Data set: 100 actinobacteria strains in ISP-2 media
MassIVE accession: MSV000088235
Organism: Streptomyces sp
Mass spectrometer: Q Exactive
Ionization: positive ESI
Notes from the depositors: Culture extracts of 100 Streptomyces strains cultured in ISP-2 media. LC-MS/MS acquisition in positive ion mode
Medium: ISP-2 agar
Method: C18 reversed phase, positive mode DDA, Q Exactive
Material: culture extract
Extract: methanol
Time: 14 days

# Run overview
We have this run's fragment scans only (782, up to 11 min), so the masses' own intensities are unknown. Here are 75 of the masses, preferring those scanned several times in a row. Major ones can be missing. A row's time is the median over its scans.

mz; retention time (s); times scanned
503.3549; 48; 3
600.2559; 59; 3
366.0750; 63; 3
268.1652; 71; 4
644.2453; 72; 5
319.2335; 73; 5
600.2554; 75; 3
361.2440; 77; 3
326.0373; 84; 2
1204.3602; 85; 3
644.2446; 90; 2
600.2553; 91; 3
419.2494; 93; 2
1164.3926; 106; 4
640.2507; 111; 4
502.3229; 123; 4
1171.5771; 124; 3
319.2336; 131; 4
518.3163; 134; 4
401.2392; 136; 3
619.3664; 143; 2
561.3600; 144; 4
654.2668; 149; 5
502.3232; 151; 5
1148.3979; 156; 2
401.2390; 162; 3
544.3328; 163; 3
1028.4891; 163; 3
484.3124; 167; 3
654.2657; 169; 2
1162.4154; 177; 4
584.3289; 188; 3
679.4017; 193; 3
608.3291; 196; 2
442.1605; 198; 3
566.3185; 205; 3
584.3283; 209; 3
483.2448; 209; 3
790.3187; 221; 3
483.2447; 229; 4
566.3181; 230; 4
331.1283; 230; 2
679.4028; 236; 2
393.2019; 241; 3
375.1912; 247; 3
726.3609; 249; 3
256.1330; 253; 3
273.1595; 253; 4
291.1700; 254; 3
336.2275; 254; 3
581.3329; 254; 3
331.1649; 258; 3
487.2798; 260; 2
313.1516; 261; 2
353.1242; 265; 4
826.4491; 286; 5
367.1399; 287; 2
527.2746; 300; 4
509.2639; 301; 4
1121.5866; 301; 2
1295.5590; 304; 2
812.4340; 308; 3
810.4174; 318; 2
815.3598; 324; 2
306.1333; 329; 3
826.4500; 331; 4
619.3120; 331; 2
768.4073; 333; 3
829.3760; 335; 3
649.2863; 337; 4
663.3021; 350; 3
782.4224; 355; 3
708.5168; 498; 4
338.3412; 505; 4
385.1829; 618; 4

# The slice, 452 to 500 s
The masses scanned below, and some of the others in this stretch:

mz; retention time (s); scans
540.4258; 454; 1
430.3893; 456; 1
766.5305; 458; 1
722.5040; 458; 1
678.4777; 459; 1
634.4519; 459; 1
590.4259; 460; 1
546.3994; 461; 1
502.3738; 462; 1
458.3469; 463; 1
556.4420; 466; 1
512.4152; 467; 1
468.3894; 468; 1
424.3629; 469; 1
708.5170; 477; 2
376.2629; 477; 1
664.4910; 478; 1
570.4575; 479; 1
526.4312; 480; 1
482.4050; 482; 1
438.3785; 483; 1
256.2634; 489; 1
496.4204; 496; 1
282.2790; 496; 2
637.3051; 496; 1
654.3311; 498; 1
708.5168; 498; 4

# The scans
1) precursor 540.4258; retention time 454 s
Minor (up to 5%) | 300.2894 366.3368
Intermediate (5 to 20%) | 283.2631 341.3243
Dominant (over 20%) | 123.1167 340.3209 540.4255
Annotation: Likely formula C31H57NO6 ([M+H]+, ion C31H58NO6+). (p = 0.80).
Peaks: 540.4255 C31H58NO6+ precursor | 366.3368 C23H44NO2+ | 340.3209 C21H42NO2+ | 300.2894 C18H38NO2+ | 283.2631 C18H35O2+ | 123.1167 C9H15+
Structure candidates for C31H57NO6 [M+H]+, most likely first: CCCCCCCCCCCCCCCC(=O)OCCN1C(C)(C)CC(OC(=O)CCC(=O)O)CC1(C)C (in silico) (0.23) | other (0.77)

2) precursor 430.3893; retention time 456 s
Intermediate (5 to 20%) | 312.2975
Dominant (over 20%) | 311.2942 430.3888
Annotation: Best ion formula, uncertain: C25H52NO4+. (p = 0.80).
Peaks: 430.3888 C25H52NO4+ precursor | 311.2942 C20H39O2+
Structure candidates, most likely first: bis(2-hydroxyethyl)-methyl-(2-octadecanoyloxyethyl)azanium, CCCCCCCCCCCCCCCCCC(=O)OCC[N+](C)(CCO)CCO as [M]+ (0.23) | 2-(2-prop-2-enoxyethoxy)ethyl octadecanoate, C=CCOCCOCCOC(=O)CCCCCCCCCCCCCCCCC as [M+NH4]+ (0.07) | other (0.70)

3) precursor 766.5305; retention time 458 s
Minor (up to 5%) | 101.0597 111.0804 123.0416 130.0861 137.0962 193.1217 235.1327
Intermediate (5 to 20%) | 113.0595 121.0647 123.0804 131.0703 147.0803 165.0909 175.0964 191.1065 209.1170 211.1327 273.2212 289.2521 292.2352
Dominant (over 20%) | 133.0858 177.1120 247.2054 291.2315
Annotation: [M+NH4]+ of C39H72O13; a weak lead is CCCCCCCCCc1ccc(OCCOCCOCCOCCOCCOCCOCCOCCOCCOCCOCCOCCO)cc1 or something close to it. (p = 0.52). Class: Phenol ethers.
Peaks: 291.2315 C19H31O2+ | 289.2521 C20H33O+ | 273.2212 C19H29O+ | 247.2054 C17H27O+ | 235.1327 C14H19O3+ | 211.1327 C12H19O3+ | 209.1170 C12H17O3+ | 193.1217 C12H17O2+ | 191.1065 C12H15O2+ | 177.1120 C8H17O4+ | 175.0964 C8H15O4+ | 165.0909 C10H13O2+ | 147.0803 C10H11O+ | 137.0962 C9H13O+ | 133.0858 C6H13O3+ | 131.0703 C6H11O3+ | 123.0804 C8H11O+ | 121.0647 C8H9O+ | 113.0595 C6H9O2+ | 111.0804 C7H11O+ | 101.0597 C5H9O2+
Structure candidates for C39H72O13 [M+NH4]+, most likely first: CCCCCCCCCc1ccc(OCCOCCOCCOCCOCCOCCOCCOCCOCCOCCOCCOCCO)cc1 (0.36) | CCC(C)CCC(CC)c1ccc(OCCOCCOCCOCCOCCOCCOCCOCCOCCOCCOCCOCCO)cc1 (0.04) | CCCCCCC(C)(C)c1ccc(OCCOCCOCCOCCOCCOCCOCCOCCOCCOCCOCCOCCO)cc1 (0.03) | other (0.57)

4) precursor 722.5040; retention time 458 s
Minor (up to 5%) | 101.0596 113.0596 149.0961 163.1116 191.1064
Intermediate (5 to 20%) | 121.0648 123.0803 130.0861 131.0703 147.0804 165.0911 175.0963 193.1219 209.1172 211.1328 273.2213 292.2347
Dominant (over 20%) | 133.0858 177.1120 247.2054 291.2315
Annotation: [M+NH4]+ of C37H68O12; a weak lead is CCCCCCCCCc1ccc(OCCOCCOCCOCCOCCOCCOCCOCCOCCOCCOCCO)cc1 or something close to it. (p = 0.53). Class: Phenol ethers.
Peaks: 291.2315 C19H31O2+ | 273.2213 C19H29O+ | 247.2054 C17H27O+ | 211.1328 C12H19O3+ | 209.1172 C12H17O3+ | 193.1219 C12H17O2+ | 191.1064 C12H15O2+ | 177.1120 C8H17O4+ | 175.0963 C8H15O4+ | 165.0911 C10H13O2+ | 163.1116 C11H15O+ | 149.0961 C10H13O+ | 147.0804 C10H11O+ | 133.0858 C6H13O3+ | 131.0703 C6H11O3+ | 123.0803 C8H11O+ | 121.0648 C8H9O+ | 113.0596 C6H9O2+ | 101.0596 C5H9O2+
Structure candidates for C37H68O12 [M+NH4]+, most likely first: CCCCCCCCCc1ccc(OCCOCCOCCOCCOCCOCCOCCOCCOCCOCCOCCO)cc1 (0.39) | CCCCCCC(C)(C)c1ccc(OCCOCCOCCOCCOCCOCCOCCOCCOCCOCCOCCO)cc1 (0.05) | CCC(C)CCC(CC)c1ccc(OCCOCCOCCOCCOCCOCCOCCOCCOCCOCCOCCO)cc1 (0.05) | CCCCCC(C)(CC)c1ccc(OCCOCCOCCOCCOCCOCCOCCOCCOCCOCCOCCO)cc1 (0.04) | other (0.47)

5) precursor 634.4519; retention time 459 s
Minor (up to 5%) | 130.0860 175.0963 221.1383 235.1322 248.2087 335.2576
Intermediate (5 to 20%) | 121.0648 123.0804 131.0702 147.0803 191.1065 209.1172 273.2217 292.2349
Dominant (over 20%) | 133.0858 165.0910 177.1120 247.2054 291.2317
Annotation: [M+NH4]+ of C33H60O10; best candidate, uncertain: Nonoxynol-9, CCCCCCCCCc1ccc(OCCOCCOCCOCCOCCOCCOCCOCCOCCO)cc1. (p = 0.52).
Peaks: 335.2576 C21H35O3+ | 291.2317 C19H31O2+ | 273.2217 C19H29O+ | 247.2054 C17H27O+ | 235.1322 C14H19O3+ | 221.1383 C10H21O5+ | 209.1172 C12H17O3+ | 191.1065 C12H15O2+ | 177.1120 C8H17O4+ | 175.0963 C8H15O4+ | 165.0910 C10H13O2+ | 147.0803 C10H11O+ | 133.0858 C6H13O3+ | 131.0702 C6H11O3+ | 123.0804 C8H11O+ | 121.0648 C8H9O+
Structure candidates for C33H60O10 [M+NH4]+, most likely first: Nonoxynol-9, CCCCCCCCCc1ccc(OCCOCCOCCOCCOCCOCCOCCOCCOCCO)cc1 (0.52) | CCC(C)CCC(CC)c1ccc(OCCOCCOCCOCCOCCOCCOCCOCCOCCO)cc1 (0.07) | CCC(C)CC(C)(CC)c1ccc(OCCOCCOCCOCCOCCOCCOCCOCCOCCO)cc1 (0.06) | CCCCCCC(C)(C)c1ccc(OCCOCCOCCOCCOCCOCCOCCOCCOCCO)cc1 (0.05) | other (0.30)

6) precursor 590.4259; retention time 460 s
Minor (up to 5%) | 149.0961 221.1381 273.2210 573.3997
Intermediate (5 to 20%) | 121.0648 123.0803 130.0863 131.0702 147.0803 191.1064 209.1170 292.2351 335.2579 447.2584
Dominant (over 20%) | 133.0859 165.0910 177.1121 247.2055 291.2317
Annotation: [M+NH4]+ of C31H56O9; a weak lead is CCCCCCCCCc1ccc(OCCOCCOCCOCCOCCOCCOCCOCCO)cc1 or something close to it. (p = 0.52).
Peaks: 573.3997 C31H57O9+ (NH3 lost) | 447.2584 C22H39O9+ | 291.2317 C19H31O2+ | 273.2210 C19H29O+ | 247.2055 C17H27O+ | 209.1170 C12H17O3+ | 191.1064 C12H15O2+ | 165.0910 C10H13O2+ | 149.0961 C10H13O+ | 147.0803 C10H11O+ | 131.0702 C6H11O3+ | 123.0803 C8H11O+ | 121.0648 C8H9O+
Structure candidates for C31H56O9 [M+NH4]+, most likely first: CCCCCCCCCc1ccc(OCCOCCOCCOCCOCCOCCOCCOCCO)cc1 (0.32) | CCCCCCC(C)(C)c1ccc(OCCOCCOCCOCCOCCOCCOCCOCCO)cc1 (0.06) | CCC(C)CCC(CC)c1ccc(OCCOCCOCCOCCOCCOCCOCCOCCO)cc1 (0.04) | CCCCC(CCCC)c1ccc(OCCOCCOCCOCCOCCOCCOCCOCCO)cc1 (0.04) | CCCCCC(C)(CC)c1ccc(OCCOCCOCCOCCOCCOCCOCCOCCO)cc1 (0.03) | other (0.51)

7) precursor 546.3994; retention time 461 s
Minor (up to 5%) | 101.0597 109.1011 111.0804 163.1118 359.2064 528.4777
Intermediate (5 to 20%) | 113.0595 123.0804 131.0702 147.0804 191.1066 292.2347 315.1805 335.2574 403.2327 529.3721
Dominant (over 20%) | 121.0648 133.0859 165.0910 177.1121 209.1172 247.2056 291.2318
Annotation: [M+NH4]+ of C29H52O8; a weak lead is CCCCCCCCCc1ccc(OCCOCCOCCOCCOCCOCCOCCO)cc1 or something close to it. (p = 0.51).
Peaks: 529.3721 C29H53O8+ (NH3 lost) | 403.2327 C20H35O8+ | 359.2064 C18H31O7+ | 315.1805 C16H27O6+ | 291.2318 C19H31O2+ | 247.2056 C17H27O+ | 209.1172 C12H17O3+ | 191.1066 C12H15O2+ | 165.0910 C10H13O2+ | 163.1118 C11H15O+ | 147.0804 C10H11O+ | 131.0702 C6H11O3+ | 123.0804 C8H11O+ | 121.0648 C8H9O+ | 113.0595 C6H9O2+ | 111.0804 C7H11O+ | 109.1011 C8H13+ | 101.0597 C5H9O2+
Structure candidates for C29H52O8 [M+NH4]+, most likely first: CCCCCCCCCc1ccc(OCCOCCOCCOCCOCCOCCOCCO)cc1 (0.21) | CCCCCCC(C)(C)c1ccc(OCCOCCOCCOCCOCCOCCOCCO)cc1 (0.17) | other (0.62)

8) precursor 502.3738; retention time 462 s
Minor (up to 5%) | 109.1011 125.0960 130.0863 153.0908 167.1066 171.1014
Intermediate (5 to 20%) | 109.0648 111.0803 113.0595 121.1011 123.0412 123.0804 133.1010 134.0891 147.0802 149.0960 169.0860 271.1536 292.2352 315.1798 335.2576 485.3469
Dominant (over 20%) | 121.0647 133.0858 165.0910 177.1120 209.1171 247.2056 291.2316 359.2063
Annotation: [M+NH4]+ of C27H48O7; a weak lead is CCCCCCCCCc1ccc(OCCOCCOCCOCCOCCOCCO)cc1 or something close to it. (p = 0.51). Class: Benzene and substituted derivatives.
Peaks: 485.3469 C27H49O7+ (NH3 lost) | 359.2063 C18H31O7+ | 315.1798 C16H27O6+ | 271.1536 C14H23O5+ | 247.2056 C17H27O+ | 209.1171 C12H17O3+ | 171.1014 C9H15O3+ | 169.0860 C9H13O3+ | 167.1066 C10H15O2+ | 165.0910 C10H13O2+ | 153.0908 C9H13O2+ | 149.0960 C10H13O+ | 147.0802 C10H11O+ | 133.1010 C10H13+ | 125.0960 C8H13O+ | 123.0804 C8H11O+ | 121.1011 C9H13+ | 121.0647 C8H9O+ | 113.0595 C6H9O2+ | 111.0803 C7H11O+ | 109.1011 C8H13+ | 109.0648 C7H9O+
Structure candidates for C27H48O7 [M+NH4]+, most likely first: CCCCCCCCCc1ccc(OCCOCCOCCOCCOCCOCCO)cc1 (0.37) | CCCCCCC(C)(C)c1ccc(OCCOCCOCCOCCOCCOCCO)cc1 (0.29) | CCC(C)CCC(CC)c1ccc(OCCOCCOCCOCCOCCOCCO)cc1 (0.04) | other (0.30)

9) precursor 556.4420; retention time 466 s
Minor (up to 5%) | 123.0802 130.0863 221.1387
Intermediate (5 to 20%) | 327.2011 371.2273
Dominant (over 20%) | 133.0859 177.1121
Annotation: [M+NH4]+ of C28H58O9; a weak lead is Octaethylene glycol monododecyl ether, CCCCCCCCCCCCOCCOCCOCCOCCOCCOCCOCCOCCO or something close to it. (p = 0.67).
Peaks: 371.2273 C16H35O9+ | 327.2011 C14H31O8+ | 221.1387 C10H21O5+ | 177.1121 C8H17O4+ | 133.0859 C6H13O3+ | 123.0802 C8H11O+

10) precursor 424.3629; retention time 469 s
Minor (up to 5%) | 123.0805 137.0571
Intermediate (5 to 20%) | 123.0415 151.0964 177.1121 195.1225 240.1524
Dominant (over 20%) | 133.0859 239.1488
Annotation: Likely Laureth-5, CCCCCCCCCCCCOCCOCCOCCOCCOCCO or a close isomer (C22H46O6, [M+NH4]+). (p = 0.79). Class: Organooxygen compounds.
Peaks: 239.1488 C10H23O6+ | 195.1225 C8H19O5+ | 151.0964 C6H15O4+ | 123.0805 C8H11O+
Structure candidates for C22H46O6 [M+NH4]+, most likely first: Laureth-5, CCCCCCCCCCCCOCCOCCOCCOCCOCCO (0.44) | CCCCCCCCCCC(C)OCCOCCOCCOCCOCCO (0.17) | CCCCCCCCCC(CC)OCCOCCOCCOCCOCCO (0.04) | CCCCCCCC(CCCC)OCCOCCOCCOCCOCCO (0.03) | other (0.32)

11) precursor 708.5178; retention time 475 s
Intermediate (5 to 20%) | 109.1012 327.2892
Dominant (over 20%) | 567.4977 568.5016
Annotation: The ion is C37H75NO9P+. (p = 0.99).
Peaks: 567.4977 C35H67O5+ | 327.2892 C20H39O3+ | 109.1012 C8H13+

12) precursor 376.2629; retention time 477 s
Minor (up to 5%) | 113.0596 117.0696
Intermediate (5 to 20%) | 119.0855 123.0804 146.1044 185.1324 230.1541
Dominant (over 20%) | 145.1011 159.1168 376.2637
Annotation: Best ion formula, uncertain: C26H34NO+. This scan alone may not settle the call. (p = 0.77).
Peaks: 376.2637 C26H34NO+ precursor | 230.1541 C15H20NO+ | 185.1324 C14H17+ | 159.1168 C12H15+ | 145.1011 C11H13+ | 123.0804 C8H11O+ | 119.0855 C9H11+ | 117.0696 C9H9+

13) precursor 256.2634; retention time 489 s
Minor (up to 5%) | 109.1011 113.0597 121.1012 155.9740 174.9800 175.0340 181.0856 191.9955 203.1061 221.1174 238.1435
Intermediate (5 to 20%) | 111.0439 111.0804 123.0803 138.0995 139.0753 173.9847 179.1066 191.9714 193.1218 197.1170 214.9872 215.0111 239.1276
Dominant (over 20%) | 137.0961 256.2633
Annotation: No formula scored well. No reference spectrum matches.

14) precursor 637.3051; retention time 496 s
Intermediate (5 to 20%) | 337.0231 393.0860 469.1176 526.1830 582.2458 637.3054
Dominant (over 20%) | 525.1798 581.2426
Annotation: Neutral losses: C4H8 to 581.2426. Tentative formulas, best first: C28H46N4NaO11+, score 0.16. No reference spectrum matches.

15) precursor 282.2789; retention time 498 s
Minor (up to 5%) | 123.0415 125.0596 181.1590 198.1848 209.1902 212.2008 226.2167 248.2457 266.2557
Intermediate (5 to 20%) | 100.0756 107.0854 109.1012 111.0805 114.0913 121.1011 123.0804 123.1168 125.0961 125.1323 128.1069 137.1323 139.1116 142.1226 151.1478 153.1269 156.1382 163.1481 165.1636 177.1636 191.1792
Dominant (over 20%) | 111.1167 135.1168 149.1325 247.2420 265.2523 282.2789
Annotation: A weak lead: FA 18:1 amide, C18H35NO, [M+H]+. (p = 0.51).
Peaks: 282.2789 C18H36NO+ precursor | 265.2523 C18H33O+ (NH3 lost) | 247.2420 C18H31+ (H2O + NH3 lost) | 226.2167 C14H28NO+ (C4H8 lost) | 212.2008 C13H26NO+ (C5H10 lost) | 209.1902 C14H25O+ (C4H11N lost) | 198.1848 C12H24NO+ (C6H12 lost) | 181.1590 C12H21O+ | 165.1636 C12H21+ | 156.1382 C9H18NO+ | 153.1269 C10H17O+ | 151.1478 C11H19+ | 149.1325 C11H17+ | 142.1226 C8H16NO+ | 139.1116 C9H15O+ | 137.1323 C10H17+ | 135.1168 C10H15+ | 128.1069 C7H14NO+ | 125.1323 C9H17+ | 125.0961 C8H13O+ | 123.1168 C9H15+ | 123.0804 C8H11O+ | 121.1011 C9H13+ | 114.0913 C6H12NO+ | 111.1167 C8H15+ | 111.0805 C7H11O+ | 109.1012 C8H13+ | 107.0854 C8H11+ | 100.0756 C5H10NO+

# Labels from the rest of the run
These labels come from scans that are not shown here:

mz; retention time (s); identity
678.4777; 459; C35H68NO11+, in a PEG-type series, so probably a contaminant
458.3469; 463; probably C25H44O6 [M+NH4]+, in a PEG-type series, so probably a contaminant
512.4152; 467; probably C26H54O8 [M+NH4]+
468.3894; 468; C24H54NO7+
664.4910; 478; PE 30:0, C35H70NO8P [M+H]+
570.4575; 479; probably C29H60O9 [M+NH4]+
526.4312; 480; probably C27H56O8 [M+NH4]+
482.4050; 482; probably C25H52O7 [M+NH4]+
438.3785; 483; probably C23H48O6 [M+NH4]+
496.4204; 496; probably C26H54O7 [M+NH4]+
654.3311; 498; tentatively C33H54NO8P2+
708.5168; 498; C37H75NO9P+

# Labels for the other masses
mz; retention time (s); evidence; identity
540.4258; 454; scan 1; probably C31H57NO6 [M+H]+
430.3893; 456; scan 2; tentatively C25H52NO4+
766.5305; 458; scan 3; tentatively CCCCCCCCCc1ccc(OCCOCCOCCOCCOCCOCCOCCOCCOCCOCCOCCOCCO)cc1 or an isomer, C39H72O13 [M+NH4]+, usually a lab contaminant
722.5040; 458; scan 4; tentatively CCCCCCCCCc1ccc(OCCOCCOCCOCCOCCOCCOCCOCCOCCOCCOCCO)cc1 or an isomer, C37H68O12 [M+NH4]+, usually a lab contaminant
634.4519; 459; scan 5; tentatively Nonoxynol-9, C33H60O10 [M+NH4]+, usually a lab contaminant
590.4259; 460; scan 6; tentatively CCCCCCCCCc1ccc(OCCOCCOCCOCCOCCOCCOCCOCCO)cc1 or an isomer, C31H56O9 [M+NH4]+, usually a lab contaminant
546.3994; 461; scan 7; tentatively CCCCCCCCCc1ccc(OCCOCCOCCOCCOCCOCCOCCO)cc1 or an isomer, C29H52O8 [M+NH4]+, usually a lab contaminant
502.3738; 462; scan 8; tentatively CCCCCCCCCc1ccc(OCCOCCOCCOCCOCCOCCO)cc1 or an isomer, C27H48O7 [M+NH4]+, usually a lab contaminant
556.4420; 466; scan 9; tentatively Octaethylene glycol monododecyl ether or an isomer, C28H58O9 [M+NH4]+, usually a lab contaminant
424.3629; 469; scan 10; likely Laureth-5 or an isomer, C22H46O6 [M+NH4]+, usually a lab contaminant
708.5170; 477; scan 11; C37H75NO9P+
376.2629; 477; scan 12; tentatively C26H34NO+
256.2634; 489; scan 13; unlabelled
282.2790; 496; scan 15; tentatively FA 18:1 amide, C18H35NO [M+H]+, usually a lab contaminant
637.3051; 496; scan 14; unlabelled